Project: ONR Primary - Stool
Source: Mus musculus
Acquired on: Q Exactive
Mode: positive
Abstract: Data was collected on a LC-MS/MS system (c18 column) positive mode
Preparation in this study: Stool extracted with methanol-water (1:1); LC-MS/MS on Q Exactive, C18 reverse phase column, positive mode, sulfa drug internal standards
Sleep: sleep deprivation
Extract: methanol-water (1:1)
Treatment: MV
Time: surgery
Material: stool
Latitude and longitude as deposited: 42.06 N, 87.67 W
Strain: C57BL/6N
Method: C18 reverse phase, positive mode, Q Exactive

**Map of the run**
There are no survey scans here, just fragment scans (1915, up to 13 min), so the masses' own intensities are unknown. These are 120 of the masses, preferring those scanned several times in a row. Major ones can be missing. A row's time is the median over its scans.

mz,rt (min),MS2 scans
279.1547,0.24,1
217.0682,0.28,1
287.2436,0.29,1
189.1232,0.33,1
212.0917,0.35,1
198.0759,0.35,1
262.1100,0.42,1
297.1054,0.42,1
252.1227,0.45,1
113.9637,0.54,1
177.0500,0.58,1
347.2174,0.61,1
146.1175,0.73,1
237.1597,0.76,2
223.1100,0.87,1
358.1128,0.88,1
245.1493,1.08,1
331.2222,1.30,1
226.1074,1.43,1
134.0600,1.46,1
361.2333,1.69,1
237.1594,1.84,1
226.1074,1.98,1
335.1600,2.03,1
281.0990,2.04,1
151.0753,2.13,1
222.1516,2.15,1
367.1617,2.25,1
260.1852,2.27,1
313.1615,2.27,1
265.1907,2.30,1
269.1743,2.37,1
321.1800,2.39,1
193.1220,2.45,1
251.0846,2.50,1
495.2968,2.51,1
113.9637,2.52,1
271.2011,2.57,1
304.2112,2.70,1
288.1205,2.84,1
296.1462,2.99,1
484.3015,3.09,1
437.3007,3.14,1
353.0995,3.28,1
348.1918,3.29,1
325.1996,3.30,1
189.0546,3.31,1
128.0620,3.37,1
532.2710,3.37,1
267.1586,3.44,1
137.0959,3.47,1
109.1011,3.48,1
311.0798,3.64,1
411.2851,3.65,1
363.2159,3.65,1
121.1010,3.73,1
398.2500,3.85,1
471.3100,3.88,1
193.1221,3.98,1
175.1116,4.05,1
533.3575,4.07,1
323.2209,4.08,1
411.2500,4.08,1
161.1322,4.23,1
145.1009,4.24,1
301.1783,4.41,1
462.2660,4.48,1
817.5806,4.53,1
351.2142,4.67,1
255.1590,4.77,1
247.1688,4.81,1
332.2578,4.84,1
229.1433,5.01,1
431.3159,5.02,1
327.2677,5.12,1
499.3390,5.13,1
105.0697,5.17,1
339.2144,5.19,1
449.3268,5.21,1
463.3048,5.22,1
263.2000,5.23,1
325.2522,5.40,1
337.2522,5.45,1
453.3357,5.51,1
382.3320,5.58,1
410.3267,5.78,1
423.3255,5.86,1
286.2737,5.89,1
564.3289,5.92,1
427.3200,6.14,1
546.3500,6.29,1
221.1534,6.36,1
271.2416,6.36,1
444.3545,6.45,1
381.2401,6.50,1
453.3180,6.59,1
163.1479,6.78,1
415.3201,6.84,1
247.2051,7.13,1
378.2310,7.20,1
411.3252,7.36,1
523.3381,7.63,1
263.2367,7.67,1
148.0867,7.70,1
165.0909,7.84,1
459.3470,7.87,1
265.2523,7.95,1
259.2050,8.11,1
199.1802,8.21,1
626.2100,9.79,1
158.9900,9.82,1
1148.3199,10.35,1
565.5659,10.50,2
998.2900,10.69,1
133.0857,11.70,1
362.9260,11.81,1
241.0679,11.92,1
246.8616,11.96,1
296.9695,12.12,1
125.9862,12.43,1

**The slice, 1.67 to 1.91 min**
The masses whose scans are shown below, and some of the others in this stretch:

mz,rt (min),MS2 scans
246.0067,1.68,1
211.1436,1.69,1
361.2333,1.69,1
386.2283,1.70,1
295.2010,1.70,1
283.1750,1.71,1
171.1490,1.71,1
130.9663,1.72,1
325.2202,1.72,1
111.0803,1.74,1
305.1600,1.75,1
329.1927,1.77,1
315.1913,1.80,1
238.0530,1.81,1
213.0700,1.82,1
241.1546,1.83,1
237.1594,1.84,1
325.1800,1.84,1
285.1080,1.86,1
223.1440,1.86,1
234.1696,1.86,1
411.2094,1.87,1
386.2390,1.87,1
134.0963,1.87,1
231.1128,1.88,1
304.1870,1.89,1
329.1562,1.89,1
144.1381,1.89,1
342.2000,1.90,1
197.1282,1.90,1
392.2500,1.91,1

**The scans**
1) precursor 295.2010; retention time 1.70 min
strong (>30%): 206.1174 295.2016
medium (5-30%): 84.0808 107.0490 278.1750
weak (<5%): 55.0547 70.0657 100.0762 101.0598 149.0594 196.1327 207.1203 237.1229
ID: The ion is C16H27N2O3+. A better scan would help confirm this. (p = 0.95).
Assigned peaks: m/z 295.2016 precursor | m/z 278.1750 C16H24NO3+ (loss of NH3) | m/z 237.1229 C12H17N2O3+ (loss of C4H10) | m/z 206.1174 C12H16NO2+ (loss of C4H11NO) | m/z 196.1327 C11H18NO2+ (loss of C5H9NO) | m/z 149.0594 C9H9O2+ | m/z 107.0490 C7H7O+ | m/z 84.0808 C5H10N+

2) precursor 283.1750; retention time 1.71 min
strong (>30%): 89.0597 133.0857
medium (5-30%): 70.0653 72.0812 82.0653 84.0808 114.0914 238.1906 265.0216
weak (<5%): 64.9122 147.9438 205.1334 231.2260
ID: [M+H]+ of C12H26O7; best candidate, uncertain: Hexaethylene glycol, OCCOCCOCCOCCOCCOCCO. (p = 0.59). Class: Organooxygen compounds. A better scan would help confirm this.
Chance of each structure for C12H26O7 [M+H]+: Hexaethylene glycol, OCCOCCOCCOCCOCCOCCO 0.59 | COC(COCCOCCOCCOCCO)OC 0.04 | not listed 0.37
Assigned peaks: m/z 133.0857 C6H13O3+ | m/z 89.0597 C4H9O2+

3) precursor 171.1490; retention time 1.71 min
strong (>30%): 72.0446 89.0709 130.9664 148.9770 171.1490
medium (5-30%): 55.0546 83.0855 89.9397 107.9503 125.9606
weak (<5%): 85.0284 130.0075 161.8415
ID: [M+H]+ of C9H18N2O; best candidate, uncertain: 3-Cyclohexyl-1,1-dimethylurea, CN(C)C(=O)NC1CCCCC1.

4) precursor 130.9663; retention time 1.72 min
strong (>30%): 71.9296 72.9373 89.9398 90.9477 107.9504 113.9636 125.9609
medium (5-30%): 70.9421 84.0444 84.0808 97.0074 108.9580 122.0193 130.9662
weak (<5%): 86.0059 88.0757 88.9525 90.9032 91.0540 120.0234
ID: Reads as inorganic or metal-containing ion. (p = 0.80)

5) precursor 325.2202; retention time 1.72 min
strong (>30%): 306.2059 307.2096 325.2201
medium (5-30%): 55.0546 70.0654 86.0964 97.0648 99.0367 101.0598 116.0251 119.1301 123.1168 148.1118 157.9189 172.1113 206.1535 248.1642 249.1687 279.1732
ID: The ion is C18H30NO4+. What was isolated is the M+1 isotope of that ion. (p = 0.93)

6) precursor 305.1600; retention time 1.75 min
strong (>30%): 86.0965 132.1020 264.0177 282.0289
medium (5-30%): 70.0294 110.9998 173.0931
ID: Fragments with one fitting formula: 132.1020 C6H14NO2+, 86.0965 C5H12N+, 70.0294 C3H4NO+.

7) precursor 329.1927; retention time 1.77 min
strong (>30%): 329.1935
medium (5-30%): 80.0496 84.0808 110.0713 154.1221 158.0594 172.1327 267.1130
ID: Fragments with one fitting formula: 110.0713 C5H8N3+, 84.0808 C5H10N+, 80.0496 C5H6N+.

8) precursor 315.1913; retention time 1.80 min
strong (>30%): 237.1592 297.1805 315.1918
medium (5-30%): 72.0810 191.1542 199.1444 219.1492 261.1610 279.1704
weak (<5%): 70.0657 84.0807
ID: The ion is C15H27N2O5+. (p = 0.99).
Assigned peaks: m/z 315.1918 precursor | m/z 297.1805 C15H25N2O4+ (loss of H2O) | m/z 279.1704 C15H23N2O3+ (loss of 2 H2O) | m/z 237.1592 C13H21N2O2+ (loss of C2H6O3) | m/z 219.1492 C13H19N2O+ | m/z 199.1444 C10H19N2O2+ | m/z 191.1542 C12H19N2+ | m/z 84.0807 C5H10N+ | m/z 72.0810 C4H10N+ | m/z 70.0657 C4H8N+

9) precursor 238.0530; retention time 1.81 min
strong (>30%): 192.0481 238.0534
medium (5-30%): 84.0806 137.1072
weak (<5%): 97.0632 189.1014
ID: Likely formula C11H11NO3S ([M+H]+, ion C11H12NO3S+). A better scan would help confirm this. (p = 0.82).
Assigned peaks: m/z 238.0534 precursor | m/z 192.0481 C10H10NOS+ (loss of CH2O2)

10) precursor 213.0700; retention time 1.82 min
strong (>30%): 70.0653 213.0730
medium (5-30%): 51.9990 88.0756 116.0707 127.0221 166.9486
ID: Fragments with one fitting formula: 88.0756 C4H10NO+, 70.0653 C4H8N+.

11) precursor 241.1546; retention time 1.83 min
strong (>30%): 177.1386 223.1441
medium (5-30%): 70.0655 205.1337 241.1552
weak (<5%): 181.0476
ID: The ion is C12H21N2O3+. (p = 0.99).
Assigned peaks: m/z 241.1552 precursor | m/z 223.1441 C12H19N2O2+ (loss of H2O) | m/z 205.1337 C12H17N2O+ (loss of 2 H2O) | m/z 177.1386 C11H17N2+ (loss of CH2O2 + H2O) | m/z 70.0655 C4H8N+

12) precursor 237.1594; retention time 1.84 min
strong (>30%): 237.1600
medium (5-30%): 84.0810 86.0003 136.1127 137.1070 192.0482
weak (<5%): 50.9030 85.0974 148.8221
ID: Best ion formula, uncertain: C13H21N2O2+. A better scan would help confirm this.

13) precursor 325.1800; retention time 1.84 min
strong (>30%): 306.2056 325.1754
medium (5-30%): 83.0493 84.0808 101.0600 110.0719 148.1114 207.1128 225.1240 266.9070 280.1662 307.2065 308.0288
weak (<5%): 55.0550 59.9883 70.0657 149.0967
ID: Fragments with one fitting formula: 148.1114 C10H14N+, 101.0600 C5H9O2+, 84.0808 C5H10N+, 83.0493 C5H7O+, 70.0657 C4H8N+.

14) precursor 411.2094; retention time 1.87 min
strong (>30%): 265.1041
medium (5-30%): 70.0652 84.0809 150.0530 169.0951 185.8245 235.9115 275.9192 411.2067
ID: Likely formula C18H32N2O7 ([M+Na]+, ion C18H32N2NaO7+). (p = 0.85). Class: Carboxylic acids and derivatives. Another ion of the same compound would help confirm this.
Assigned peaks: m/z 411.2067 precursor | m/z 265.1041 C12H18NaO5+ | m/z 169.0951 C6H14N2NaO2+ | m/z 150.0530 C6H9NNaO2+ | m/z 84.0809 C5H10N+ | m/z 70.0652 C4H8N+

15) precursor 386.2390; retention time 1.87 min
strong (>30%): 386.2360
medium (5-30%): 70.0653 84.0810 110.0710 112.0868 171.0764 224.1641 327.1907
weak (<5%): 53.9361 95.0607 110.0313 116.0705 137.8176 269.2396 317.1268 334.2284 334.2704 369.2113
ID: Ranked ion formulas (unconfirmed): C17H32N5O5+, score 0.61. Top candidate: [M+H]+ of C17H31N5O5. Under C17H32N5O5+: peaks explained: 327.1907 C16H27N2O5+, 224.1641 C13H22NO2+, 171.0764 C7H11N2O3+, 116.0705 C5H10NO2+, 112.0868 C5H10N3+, 110.0710 C5H8N3+, 95.0607 C5H7N2+, 84.0810 C5H10N+, 70.0653 C4H8N+.

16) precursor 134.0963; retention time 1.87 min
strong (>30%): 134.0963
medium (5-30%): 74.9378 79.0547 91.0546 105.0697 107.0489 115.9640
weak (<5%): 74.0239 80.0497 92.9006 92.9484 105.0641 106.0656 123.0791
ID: The ion is C9H12N+. Possibly formed in the source. (p = 0.97).
Assigned peaks: m/z 134.0963 precursor | m/z 106.0656 C7H8N+ (loss of C2H4) | m/z 105.0697 C8H9+ (loss of CH3N) | m/z 91.0546 C7H7+ (loss of C2H5N) | m/z 80.0497 C5H6N+ (loss of C4H6) | m/z 79.0547 C6H7+ (loss of C3H5N)

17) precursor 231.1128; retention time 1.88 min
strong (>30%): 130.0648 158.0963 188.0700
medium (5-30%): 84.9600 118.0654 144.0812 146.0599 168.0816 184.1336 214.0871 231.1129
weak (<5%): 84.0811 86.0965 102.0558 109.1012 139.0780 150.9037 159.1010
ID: Tetrahydroharman-3-carboxylic acid, C13H14N2O2, [M+H]+, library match (level 2). SMILES CC1NC(C(=O)O)Cc2c1[nH]c1ccccc21.
Assigned peaks: m/z 231.1129 precursor | m/z 214.0871 C13H12NO2+ (loss of NH3) | m/z 188.0700 C11H10NO2+ (loss of C2H5N) | m/z 168.0816 C12H10N+ (loss of CH5NO2) | m/z 158.0963 C11H12N+ (loss of C2H3NO2) | m/z 146.0599 C9H8NO+ (loss of C4H7NO) | m/z 144.0812 C10H10N+ (loss of C3H5NO2) | m/z 130.0648 C9H8N+ indolylmethyl (quinolinium) | m/z 102.0558 C4H8NO2+

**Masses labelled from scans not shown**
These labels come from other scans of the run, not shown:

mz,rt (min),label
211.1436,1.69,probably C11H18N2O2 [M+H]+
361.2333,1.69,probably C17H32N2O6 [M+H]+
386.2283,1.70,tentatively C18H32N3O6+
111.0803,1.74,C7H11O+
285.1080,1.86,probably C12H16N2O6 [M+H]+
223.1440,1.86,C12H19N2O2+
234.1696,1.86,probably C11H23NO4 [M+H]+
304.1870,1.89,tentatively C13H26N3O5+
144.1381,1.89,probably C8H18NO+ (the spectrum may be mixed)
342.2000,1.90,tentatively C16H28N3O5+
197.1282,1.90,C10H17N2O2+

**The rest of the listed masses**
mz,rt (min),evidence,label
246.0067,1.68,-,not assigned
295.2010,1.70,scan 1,probably C16H27N2O3+
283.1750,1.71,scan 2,"tentatively Hexaethylene glycol, C12H26O7 [M+H]+, usually a lab contaminant"
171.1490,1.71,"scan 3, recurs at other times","tentatively 3-Cyclohexyl-1,1-dimethylurea, C9H18N2O [M+H]+ (perhaps background, or a peak's tail)"
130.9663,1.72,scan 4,probably an inorganic or metal-containing ion
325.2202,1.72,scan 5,perhaps an isotope peak of C18H30NO4+
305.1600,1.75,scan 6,not assigned
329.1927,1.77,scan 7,not assigned
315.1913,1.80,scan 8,C15H27N2O5+
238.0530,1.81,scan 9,probably C11H11NO3S [M+H]+
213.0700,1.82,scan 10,not assigned
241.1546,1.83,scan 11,C12H21N2O3+
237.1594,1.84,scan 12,tentatively C13H21N2O2+
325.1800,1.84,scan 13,not assigned
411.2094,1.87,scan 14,probably C18H32N2O7 [M+Na]+
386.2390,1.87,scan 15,not assigned
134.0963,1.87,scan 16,C9H12N+
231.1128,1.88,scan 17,"putatively Tetrahydroharman-3-carboxylic acid, C13H14N2O2 [M+H]+"
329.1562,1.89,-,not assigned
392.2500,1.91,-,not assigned